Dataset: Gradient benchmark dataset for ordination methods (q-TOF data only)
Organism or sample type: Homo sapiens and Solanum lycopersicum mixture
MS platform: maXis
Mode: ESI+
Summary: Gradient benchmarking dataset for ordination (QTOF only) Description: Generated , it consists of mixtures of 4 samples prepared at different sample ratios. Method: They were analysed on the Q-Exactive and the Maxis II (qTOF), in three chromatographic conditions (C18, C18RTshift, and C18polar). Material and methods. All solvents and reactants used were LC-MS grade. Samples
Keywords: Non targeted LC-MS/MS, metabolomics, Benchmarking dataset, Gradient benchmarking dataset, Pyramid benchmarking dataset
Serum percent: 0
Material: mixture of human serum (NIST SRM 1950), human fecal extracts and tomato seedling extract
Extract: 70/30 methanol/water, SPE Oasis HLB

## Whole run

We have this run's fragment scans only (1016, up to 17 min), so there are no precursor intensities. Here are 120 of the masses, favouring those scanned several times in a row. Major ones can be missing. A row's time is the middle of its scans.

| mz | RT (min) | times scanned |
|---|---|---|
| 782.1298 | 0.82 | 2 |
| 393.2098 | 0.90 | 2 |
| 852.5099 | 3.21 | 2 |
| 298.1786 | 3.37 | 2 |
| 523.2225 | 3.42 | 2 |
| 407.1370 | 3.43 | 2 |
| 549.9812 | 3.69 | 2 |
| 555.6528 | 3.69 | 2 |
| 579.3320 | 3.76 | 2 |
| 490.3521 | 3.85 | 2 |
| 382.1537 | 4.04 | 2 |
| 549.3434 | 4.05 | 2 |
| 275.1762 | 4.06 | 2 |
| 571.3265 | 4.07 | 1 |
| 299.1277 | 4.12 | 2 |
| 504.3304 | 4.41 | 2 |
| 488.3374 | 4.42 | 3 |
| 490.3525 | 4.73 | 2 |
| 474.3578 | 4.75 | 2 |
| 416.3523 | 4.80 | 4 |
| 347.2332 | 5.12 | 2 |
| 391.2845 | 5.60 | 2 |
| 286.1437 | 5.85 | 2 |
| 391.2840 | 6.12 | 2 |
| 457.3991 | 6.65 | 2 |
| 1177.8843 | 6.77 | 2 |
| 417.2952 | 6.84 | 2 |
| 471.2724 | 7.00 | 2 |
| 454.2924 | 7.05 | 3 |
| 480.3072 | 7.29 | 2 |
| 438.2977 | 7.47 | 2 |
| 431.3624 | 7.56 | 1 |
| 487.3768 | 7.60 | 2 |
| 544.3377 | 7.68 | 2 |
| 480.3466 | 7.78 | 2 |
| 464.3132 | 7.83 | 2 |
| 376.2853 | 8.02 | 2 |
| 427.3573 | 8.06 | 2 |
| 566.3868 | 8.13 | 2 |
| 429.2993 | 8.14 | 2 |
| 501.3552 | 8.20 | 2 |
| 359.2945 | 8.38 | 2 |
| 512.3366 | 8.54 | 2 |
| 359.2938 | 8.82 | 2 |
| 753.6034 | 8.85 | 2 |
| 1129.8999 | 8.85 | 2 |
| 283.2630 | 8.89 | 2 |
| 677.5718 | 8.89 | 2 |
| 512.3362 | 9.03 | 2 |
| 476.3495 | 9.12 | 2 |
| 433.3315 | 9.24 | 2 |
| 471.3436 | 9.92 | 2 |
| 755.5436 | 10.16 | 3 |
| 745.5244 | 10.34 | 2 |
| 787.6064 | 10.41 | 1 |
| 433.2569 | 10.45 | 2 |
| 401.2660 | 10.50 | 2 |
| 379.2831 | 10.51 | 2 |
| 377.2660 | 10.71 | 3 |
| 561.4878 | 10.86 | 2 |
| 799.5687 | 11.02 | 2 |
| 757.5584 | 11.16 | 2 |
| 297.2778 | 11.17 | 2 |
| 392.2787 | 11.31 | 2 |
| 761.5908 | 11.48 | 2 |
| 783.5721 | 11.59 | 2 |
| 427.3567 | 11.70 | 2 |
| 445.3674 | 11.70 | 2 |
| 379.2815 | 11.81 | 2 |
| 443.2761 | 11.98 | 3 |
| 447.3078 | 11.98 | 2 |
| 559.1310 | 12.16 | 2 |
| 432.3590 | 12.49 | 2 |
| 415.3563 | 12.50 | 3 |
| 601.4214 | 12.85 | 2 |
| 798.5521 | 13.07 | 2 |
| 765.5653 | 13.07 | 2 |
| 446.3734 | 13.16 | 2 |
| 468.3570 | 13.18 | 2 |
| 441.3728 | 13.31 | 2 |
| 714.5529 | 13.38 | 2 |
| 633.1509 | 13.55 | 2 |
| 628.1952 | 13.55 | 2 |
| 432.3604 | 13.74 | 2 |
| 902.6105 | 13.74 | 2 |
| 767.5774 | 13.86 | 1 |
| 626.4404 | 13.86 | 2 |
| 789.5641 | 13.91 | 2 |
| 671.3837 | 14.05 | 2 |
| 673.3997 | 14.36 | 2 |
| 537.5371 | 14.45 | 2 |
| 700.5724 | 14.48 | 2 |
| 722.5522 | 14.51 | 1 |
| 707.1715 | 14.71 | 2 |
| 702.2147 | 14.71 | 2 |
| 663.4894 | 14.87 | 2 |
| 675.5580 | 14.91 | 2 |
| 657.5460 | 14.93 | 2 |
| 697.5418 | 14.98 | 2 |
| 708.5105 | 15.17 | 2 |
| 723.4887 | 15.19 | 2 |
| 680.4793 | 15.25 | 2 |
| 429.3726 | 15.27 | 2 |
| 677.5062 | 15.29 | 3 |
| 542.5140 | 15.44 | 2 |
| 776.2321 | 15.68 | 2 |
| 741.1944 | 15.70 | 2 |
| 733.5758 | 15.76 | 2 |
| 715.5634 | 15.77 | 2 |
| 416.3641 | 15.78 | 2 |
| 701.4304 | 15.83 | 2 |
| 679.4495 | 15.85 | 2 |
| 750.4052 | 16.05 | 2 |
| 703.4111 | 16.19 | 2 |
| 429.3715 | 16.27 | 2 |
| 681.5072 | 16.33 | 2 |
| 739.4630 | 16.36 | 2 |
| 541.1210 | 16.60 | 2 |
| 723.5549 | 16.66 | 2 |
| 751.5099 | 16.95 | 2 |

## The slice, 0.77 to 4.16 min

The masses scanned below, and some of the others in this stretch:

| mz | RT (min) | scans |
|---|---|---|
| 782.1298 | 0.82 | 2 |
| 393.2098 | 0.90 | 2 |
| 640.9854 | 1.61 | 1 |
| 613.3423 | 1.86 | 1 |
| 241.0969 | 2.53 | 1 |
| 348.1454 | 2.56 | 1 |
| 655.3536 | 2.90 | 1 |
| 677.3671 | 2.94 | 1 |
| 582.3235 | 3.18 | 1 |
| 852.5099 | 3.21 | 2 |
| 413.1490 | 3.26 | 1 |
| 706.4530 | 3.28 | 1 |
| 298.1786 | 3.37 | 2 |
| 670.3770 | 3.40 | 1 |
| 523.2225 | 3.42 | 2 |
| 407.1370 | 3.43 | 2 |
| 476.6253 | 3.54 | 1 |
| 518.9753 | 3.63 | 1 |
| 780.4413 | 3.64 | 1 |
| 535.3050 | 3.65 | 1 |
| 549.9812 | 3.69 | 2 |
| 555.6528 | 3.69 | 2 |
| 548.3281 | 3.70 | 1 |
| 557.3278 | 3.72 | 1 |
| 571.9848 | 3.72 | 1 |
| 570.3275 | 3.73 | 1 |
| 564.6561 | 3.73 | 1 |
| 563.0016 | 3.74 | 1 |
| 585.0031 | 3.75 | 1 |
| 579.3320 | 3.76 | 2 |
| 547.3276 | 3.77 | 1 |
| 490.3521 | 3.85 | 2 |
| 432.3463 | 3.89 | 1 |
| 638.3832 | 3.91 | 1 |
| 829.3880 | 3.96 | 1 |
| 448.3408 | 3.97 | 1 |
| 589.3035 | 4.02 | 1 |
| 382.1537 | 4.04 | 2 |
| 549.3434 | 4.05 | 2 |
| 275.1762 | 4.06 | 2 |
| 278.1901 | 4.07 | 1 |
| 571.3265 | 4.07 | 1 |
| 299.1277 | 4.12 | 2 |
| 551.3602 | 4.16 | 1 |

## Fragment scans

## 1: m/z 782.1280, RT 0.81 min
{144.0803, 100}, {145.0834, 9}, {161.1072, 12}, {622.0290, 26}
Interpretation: Small ions: 161.1072 C10H13N2+, 144.0803 C10H10N+.

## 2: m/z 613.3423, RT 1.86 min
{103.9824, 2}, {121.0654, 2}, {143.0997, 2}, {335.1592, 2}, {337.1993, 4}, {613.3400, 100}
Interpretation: Best ion formula, uncertain: C33H49N4O5S+.
Peaks: 121.0654 = C8H9O+ | 335.1592 = C17H23N2O5+ | 613.3400 = precursor

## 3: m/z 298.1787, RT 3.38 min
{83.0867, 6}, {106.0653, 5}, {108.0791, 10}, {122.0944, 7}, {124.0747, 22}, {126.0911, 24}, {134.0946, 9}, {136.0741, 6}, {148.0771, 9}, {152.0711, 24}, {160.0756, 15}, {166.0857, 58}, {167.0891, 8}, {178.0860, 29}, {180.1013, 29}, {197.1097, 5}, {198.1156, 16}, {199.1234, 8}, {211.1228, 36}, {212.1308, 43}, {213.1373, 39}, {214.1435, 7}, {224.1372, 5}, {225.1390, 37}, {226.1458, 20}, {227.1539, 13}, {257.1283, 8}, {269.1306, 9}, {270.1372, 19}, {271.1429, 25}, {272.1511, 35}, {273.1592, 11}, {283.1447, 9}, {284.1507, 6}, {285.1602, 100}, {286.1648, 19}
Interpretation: Small ions: 152.0711 C8H10NO2+, 126.0911 C7H12NO+.

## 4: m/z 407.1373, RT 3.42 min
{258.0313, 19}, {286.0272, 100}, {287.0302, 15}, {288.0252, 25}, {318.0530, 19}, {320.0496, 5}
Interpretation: C20H23ClN2O5, seen as [M+H]+; assigned to Amlodipine metabolite M9, CCOC(=O)c1c(COCCN)nc(C)c(C(=O)OC)c1-c1ccccc1Cl. Much of the strong signal is not assigned to this ion.

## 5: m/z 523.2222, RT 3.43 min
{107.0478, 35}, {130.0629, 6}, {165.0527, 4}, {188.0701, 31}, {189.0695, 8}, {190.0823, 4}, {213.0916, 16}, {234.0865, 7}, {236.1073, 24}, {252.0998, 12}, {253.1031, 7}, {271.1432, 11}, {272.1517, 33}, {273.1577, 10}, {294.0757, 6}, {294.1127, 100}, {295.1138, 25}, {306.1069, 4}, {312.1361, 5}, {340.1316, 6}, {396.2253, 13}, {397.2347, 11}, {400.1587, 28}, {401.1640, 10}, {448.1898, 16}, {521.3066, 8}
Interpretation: Best ion formula, uncertain: C32H31N2O5+.
Peaks: 188.0701 = C11H10NO2+ | 189.0695 = C15H9+ | 213.0916 = C14H13O2+ | 236.1073 = C16H14NO+ | 252.0998 = C13H16O5+• | 271.1432 = C16H19N2O2+ | 272.1517 = C16H20N2O2+• | 294.0757 = C17H12NO4+ | 294.1127 = C18H16NO3+ | 340.1316 = C23H18NO2+ | 448.1898 = C30H26NO3+

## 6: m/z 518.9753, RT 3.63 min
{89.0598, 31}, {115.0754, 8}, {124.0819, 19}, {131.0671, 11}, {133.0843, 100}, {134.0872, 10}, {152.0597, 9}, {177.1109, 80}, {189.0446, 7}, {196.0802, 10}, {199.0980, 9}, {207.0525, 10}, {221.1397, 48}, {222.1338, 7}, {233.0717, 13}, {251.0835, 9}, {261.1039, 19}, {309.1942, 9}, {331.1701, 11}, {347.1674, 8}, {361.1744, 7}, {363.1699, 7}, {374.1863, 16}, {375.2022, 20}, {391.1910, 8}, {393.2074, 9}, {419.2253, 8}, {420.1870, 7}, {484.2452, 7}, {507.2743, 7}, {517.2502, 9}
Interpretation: Small ions: 115.0754 C6H11O2+, 89.0598 C4H9O2+. Commonly read as 89.0598 (polyethylene glycol unit), though other structures fit.

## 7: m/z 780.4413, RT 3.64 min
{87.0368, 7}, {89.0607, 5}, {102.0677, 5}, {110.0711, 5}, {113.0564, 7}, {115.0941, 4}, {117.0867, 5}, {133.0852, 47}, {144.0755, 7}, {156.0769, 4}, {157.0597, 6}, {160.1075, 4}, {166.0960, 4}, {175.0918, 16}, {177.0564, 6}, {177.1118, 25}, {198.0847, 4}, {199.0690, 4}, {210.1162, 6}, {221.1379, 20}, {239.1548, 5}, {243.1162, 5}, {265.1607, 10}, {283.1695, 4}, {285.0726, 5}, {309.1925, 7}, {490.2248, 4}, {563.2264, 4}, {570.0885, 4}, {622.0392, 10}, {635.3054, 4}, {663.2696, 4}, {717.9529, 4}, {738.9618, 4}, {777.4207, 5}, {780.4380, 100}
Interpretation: Small ions: 160.1075 C6H14N3O2+, 110.0711 C5H8N3+.

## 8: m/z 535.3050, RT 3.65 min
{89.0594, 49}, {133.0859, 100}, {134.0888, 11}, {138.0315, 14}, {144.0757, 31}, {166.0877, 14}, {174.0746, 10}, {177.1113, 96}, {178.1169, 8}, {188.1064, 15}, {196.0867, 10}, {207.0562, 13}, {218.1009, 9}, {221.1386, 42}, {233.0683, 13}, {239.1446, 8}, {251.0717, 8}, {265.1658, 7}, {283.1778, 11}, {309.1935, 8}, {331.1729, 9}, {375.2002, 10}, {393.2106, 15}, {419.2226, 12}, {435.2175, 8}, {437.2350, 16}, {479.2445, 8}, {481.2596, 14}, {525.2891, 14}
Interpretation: Small ions: 133.0859 C6H13O3+, 89.0594 C4H9O2+. Commonly read as 133.0859 (polyethylene glycol unit), 89.0594 (polyethylene glycol unit), though other structures fit.

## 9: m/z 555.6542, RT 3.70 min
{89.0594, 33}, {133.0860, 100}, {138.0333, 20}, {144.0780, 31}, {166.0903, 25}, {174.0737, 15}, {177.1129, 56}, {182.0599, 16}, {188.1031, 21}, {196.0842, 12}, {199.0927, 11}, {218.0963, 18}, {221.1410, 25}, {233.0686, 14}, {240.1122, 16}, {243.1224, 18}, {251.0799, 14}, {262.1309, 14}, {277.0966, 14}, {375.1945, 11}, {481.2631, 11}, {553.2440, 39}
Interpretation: Small ions: 133.0860 C6H13O3+, 89.0594 C4H9O2+. Commonly read as 133.0860 (polyethylene glycol unit), 89.0594 (polyethylene glycol unit), though other structures fit.

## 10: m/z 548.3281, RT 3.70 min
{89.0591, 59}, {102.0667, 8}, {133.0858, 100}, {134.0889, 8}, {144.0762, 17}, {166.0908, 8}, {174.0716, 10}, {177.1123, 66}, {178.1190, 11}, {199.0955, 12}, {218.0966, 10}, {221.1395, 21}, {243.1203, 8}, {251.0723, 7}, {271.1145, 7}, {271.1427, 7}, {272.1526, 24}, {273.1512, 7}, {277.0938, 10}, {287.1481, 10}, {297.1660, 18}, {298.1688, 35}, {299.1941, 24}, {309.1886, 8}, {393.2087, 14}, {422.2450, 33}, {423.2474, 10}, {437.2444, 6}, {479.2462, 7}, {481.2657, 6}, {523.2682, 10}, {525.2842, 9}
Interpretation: Small ions: 144.0762 C5H10N3O2+, 133.0858 C6H13O3+, 89.0591 C4H9O2+. Commonly read as 133.0858 (polyethylene glycol unit), 89.0591 (polyethylene glycol unit), though other structures fit.

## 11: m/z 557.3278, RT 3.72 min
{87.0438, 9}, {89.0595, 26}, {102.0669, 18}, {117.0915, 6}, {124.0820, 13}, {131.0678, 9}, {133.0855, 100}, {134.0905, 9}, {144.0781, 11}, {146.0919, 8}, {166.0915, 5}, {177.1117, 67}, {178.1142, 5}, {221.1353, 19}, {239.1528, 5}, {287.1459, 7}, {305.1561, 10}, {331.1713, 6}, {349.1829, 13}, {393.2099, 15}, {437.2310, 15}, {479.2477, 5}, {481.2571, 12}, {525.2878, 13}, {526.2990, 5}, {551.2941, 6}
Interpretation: Small ions: 146.0919 C5H12N3O2+, 117.0915 C6H13O2+, 89.0595 C4H9O2+, 87.0438 C4H7O2+. Commonly read as 89.0595 (polyethylene glycol unit), though other structures fit.

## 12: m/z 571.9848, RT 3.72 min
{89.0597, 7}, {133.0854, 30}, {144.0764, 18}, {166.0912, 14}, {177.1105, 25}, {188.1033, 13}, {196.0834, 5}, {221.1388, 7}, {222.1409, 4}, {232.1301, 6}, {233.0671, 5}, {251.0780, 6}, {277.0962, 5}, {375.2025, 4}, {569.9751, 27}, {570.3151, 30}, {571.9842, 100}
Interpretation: Small ions: 144.0764 C5H10N3O2+, 89.0597 C4H9O2+. Commonly read as 89.0597 (polyethylene glycol unit), though other structures fit.

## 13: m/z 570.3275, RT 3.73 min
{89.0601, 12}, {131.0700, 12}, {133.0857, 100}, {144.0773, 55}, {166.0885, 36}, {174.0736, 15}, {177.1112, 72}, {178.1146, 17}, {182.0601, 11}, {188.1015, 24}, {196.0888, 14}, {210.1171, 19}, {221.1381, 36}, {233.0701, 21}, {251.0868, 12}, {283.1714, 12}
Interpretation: Small ions: 133.0857 C6H13O3+, 131.0700 C6H11O3+, 89.0601 C4H9O2+. Commonly read as 133.0857 (polyethylene glycol unit), though other structures fit.

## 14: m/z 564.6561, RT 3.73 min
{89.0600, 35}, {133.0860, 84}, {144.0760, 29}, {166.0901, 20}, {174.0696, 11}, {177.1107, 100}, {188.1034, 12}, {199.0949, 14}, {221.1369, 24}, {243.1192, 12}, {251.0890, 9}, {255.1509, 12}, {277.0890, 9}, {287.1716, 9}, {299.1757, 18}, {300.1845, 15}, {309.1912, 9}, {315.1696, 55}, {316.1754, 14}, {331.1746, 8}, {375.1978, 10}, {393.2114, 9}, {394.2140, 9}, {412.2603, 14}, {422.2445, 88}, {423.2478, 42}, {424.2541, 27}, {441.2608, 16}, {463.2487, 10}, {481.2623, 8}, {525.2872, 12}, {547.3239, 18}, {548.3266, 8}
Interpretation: Small ions: 144.0760 C5H10N3O2+, 133.0860 C6H13O3+, 89.0600 C4H9O2+. Commonly read as 133.0860 (polyethylene glycol unit), 89.0600 (polyethylene glycol unit), though other structures fit.

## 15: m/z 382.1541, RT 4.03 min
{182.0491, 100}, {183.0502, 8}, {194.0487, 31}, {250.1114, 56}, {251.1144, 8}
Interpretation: Likely CSc1nc(NCC=C(C)C)c2ncn(C3OC(CO)C(O)C3O)c2n1 (C16H23N5O4S, [M+H]+). Likely class: Purine nucleosides.
Peaks: 182.0491 = C6H8N5S+ | 250.1114 = C11H16N5S+
Candidates for C16H23N5O4S [M+H]+, with the chance of each: CSc1nc(NCC=C(C)C)c2ncn(C3OC(CO)C(O)C3O)c2n1 (75%) | other (25%)

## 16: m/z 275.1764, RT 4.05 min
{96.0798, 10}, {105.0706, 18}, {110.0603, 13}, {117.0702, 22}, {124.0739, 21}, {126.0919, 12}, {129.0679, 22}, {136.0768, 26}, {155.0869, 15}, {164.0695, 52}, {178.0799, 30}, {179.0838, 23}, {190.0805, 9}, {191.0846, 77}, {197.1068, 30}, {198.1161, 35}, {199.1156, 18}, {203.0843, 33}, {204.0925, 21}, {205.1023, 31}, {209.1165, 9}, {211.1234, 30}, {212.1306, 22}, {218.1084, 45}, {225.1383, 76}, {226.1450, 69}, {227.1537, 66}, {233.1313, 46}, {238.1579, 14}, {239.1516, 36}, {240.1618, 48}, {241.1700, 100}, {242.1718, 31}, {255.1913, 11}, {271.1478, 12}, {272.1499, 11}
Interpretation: Small ions: 126.0919 C7H12NO+, 117.0702 C9H9+, 110.0603 C6H8NO+, 96.0798 C6H10N+. Tentative formulas, best first: C16H23N2O2+ 0.15.

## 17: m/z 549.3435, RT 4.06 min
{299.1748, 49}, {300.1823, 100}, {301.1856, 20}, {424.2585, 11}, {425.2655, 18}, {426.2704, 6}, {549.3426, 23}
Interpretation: Likely formula C32H44N4O4 ([M+H]+, ion C32H45N4O4+). Likely class: Tetrapyrroles and derivatives. A better scan would help confirm this.
Peaks: 299.1748 = C18H23N2O2+ | 300.1823 = C18H24N2O2+• | 424.2585 = C25H34N3O3+ | 425.2655 = C25H35N3O3+• | 549.3426 = precursor

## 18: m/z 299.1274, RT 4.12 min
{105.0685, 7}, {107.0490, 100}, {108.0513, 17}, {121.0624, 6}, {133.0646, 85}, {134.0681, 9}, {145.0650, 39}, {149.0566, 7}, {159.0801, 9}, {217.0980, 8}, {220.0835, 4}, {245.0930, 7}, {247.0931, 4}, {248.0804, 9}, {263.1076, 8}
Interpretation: Best ion formula, uncertain: C18H19O4+. A better scan would help confirm this.
Peaks: 107.0490 = C7H7O+ | 133.0646 = C9H9O+ | 145.0650 = C10H9O+ | 159.0801 = C11H11O+ | 263.1076 = C18H15O2+

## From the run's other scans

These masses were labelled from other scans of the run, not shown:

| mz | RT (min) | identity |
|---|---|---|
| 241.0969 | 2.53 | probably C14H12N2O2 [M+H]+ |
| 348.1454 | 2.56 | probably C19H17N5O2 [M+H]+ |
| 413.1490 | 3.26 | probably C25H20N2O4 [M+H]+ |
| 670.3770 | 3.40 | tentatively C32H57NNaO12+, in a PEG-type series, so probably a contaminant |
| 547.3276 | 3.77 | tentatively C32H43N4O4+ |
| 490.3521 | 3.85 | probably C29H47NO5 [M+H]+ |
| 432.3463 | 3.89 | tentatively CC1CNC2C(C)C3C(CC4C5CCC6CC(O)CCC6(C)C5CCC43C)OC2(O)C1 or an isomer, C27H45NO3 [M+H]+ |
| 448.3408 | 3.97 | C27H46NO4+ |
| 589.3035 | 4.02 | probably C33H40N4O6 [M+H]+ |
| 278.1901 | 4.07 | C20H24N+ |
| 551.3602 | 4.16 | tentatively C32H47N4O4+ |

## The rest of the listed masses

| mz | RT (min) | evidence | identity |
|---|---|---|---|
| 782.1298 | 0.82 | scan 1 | unlabelled |
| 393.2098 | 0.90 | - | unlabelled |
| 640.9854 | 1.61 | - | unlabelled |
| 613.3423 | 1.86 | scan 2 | tentatively C33H49N4O5S+ |
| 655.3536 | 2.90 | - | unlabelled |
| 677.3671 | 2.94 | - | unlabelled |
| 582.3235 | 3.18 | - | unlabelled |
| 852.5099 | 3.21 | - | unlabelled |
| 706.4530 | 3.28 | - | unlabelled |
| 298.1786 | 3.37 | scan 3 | unlabelled |
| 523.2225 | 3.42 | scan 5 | tentatively C32H31N2O5+ |
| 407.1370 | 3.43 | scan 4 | likely Amlodipine metabolite M9, C20H23ClN2O5 [M+H]+ (the spectrum may be mixed) |
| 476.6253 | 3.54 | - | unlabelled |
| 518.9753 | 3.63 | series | likely an ethoxylated polymer, in a series 44.026 Da apart in neutral mass |
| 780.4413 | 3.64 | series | likely an ethoxylated polymer, in a series 44.026 Da apart in neutral mass |
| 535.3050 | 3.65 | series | likely an ethoxylated polymer, in a series 44.026 Da apart in neutral mass |
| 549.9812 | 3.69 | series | likely an ethoxylated polymer, in a series 44.026 Da apart in neutral mass |
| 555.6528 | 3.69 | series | likely an ethoxylated polymer, in a series 44.026 Da apart in neutral mass |
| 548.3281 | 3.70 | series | likely an ethoxylated polymer, in a series 44.026 Da apart in neutral mass |
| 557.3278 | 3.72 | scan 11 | unlabelled |
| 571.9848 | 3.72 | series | likely an ethoxylated polymer, in a series 44.026 Da apart in neutral mass |
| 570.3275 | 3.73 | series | likely an ethoxylated polymer, in a series 44.026 Da apart in neutral mass |
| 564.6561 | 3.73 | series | likely an ethoxylated polymer, in a series 44.026 Da apart in neutral mass |
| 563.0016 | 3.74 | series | likely an ethoxylated polymer, in a series 44.026 Da apart in neutral mass |
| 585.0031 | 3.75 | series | likely an ethoxylated polymer, in a series 44.026 Da apart in neutral mass |
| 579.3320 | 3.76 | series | likely an ethoxylated polymer, in a series 44.026 Da apart in neutral mass |
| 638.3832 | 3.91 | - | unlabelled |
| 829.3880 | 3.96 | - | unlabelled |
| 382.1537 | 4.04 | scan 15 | likely CSc1nc(NCC=C(C)C)c2ncn(C3OC(CO)C(O)C3O)c2n1, C16H23N5O4S [M+H]+ |
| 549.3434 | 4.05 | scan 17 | probably C32H44N4O4 [M+H]+ |
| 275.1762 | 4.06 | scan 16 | unlabelled |
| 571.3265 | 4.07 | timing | probably [M+Na]+ of the molecule that gives 549.3434 (C32H44N4O4) |
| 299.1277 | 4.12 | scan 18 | tentatively C18H19O4+ |

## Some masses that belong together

- At 4.05 min, 2 masses probably come from one molecule, C32H44N4O4: 549.3434 [M+H]+ and 571.3265 [M+Na]+.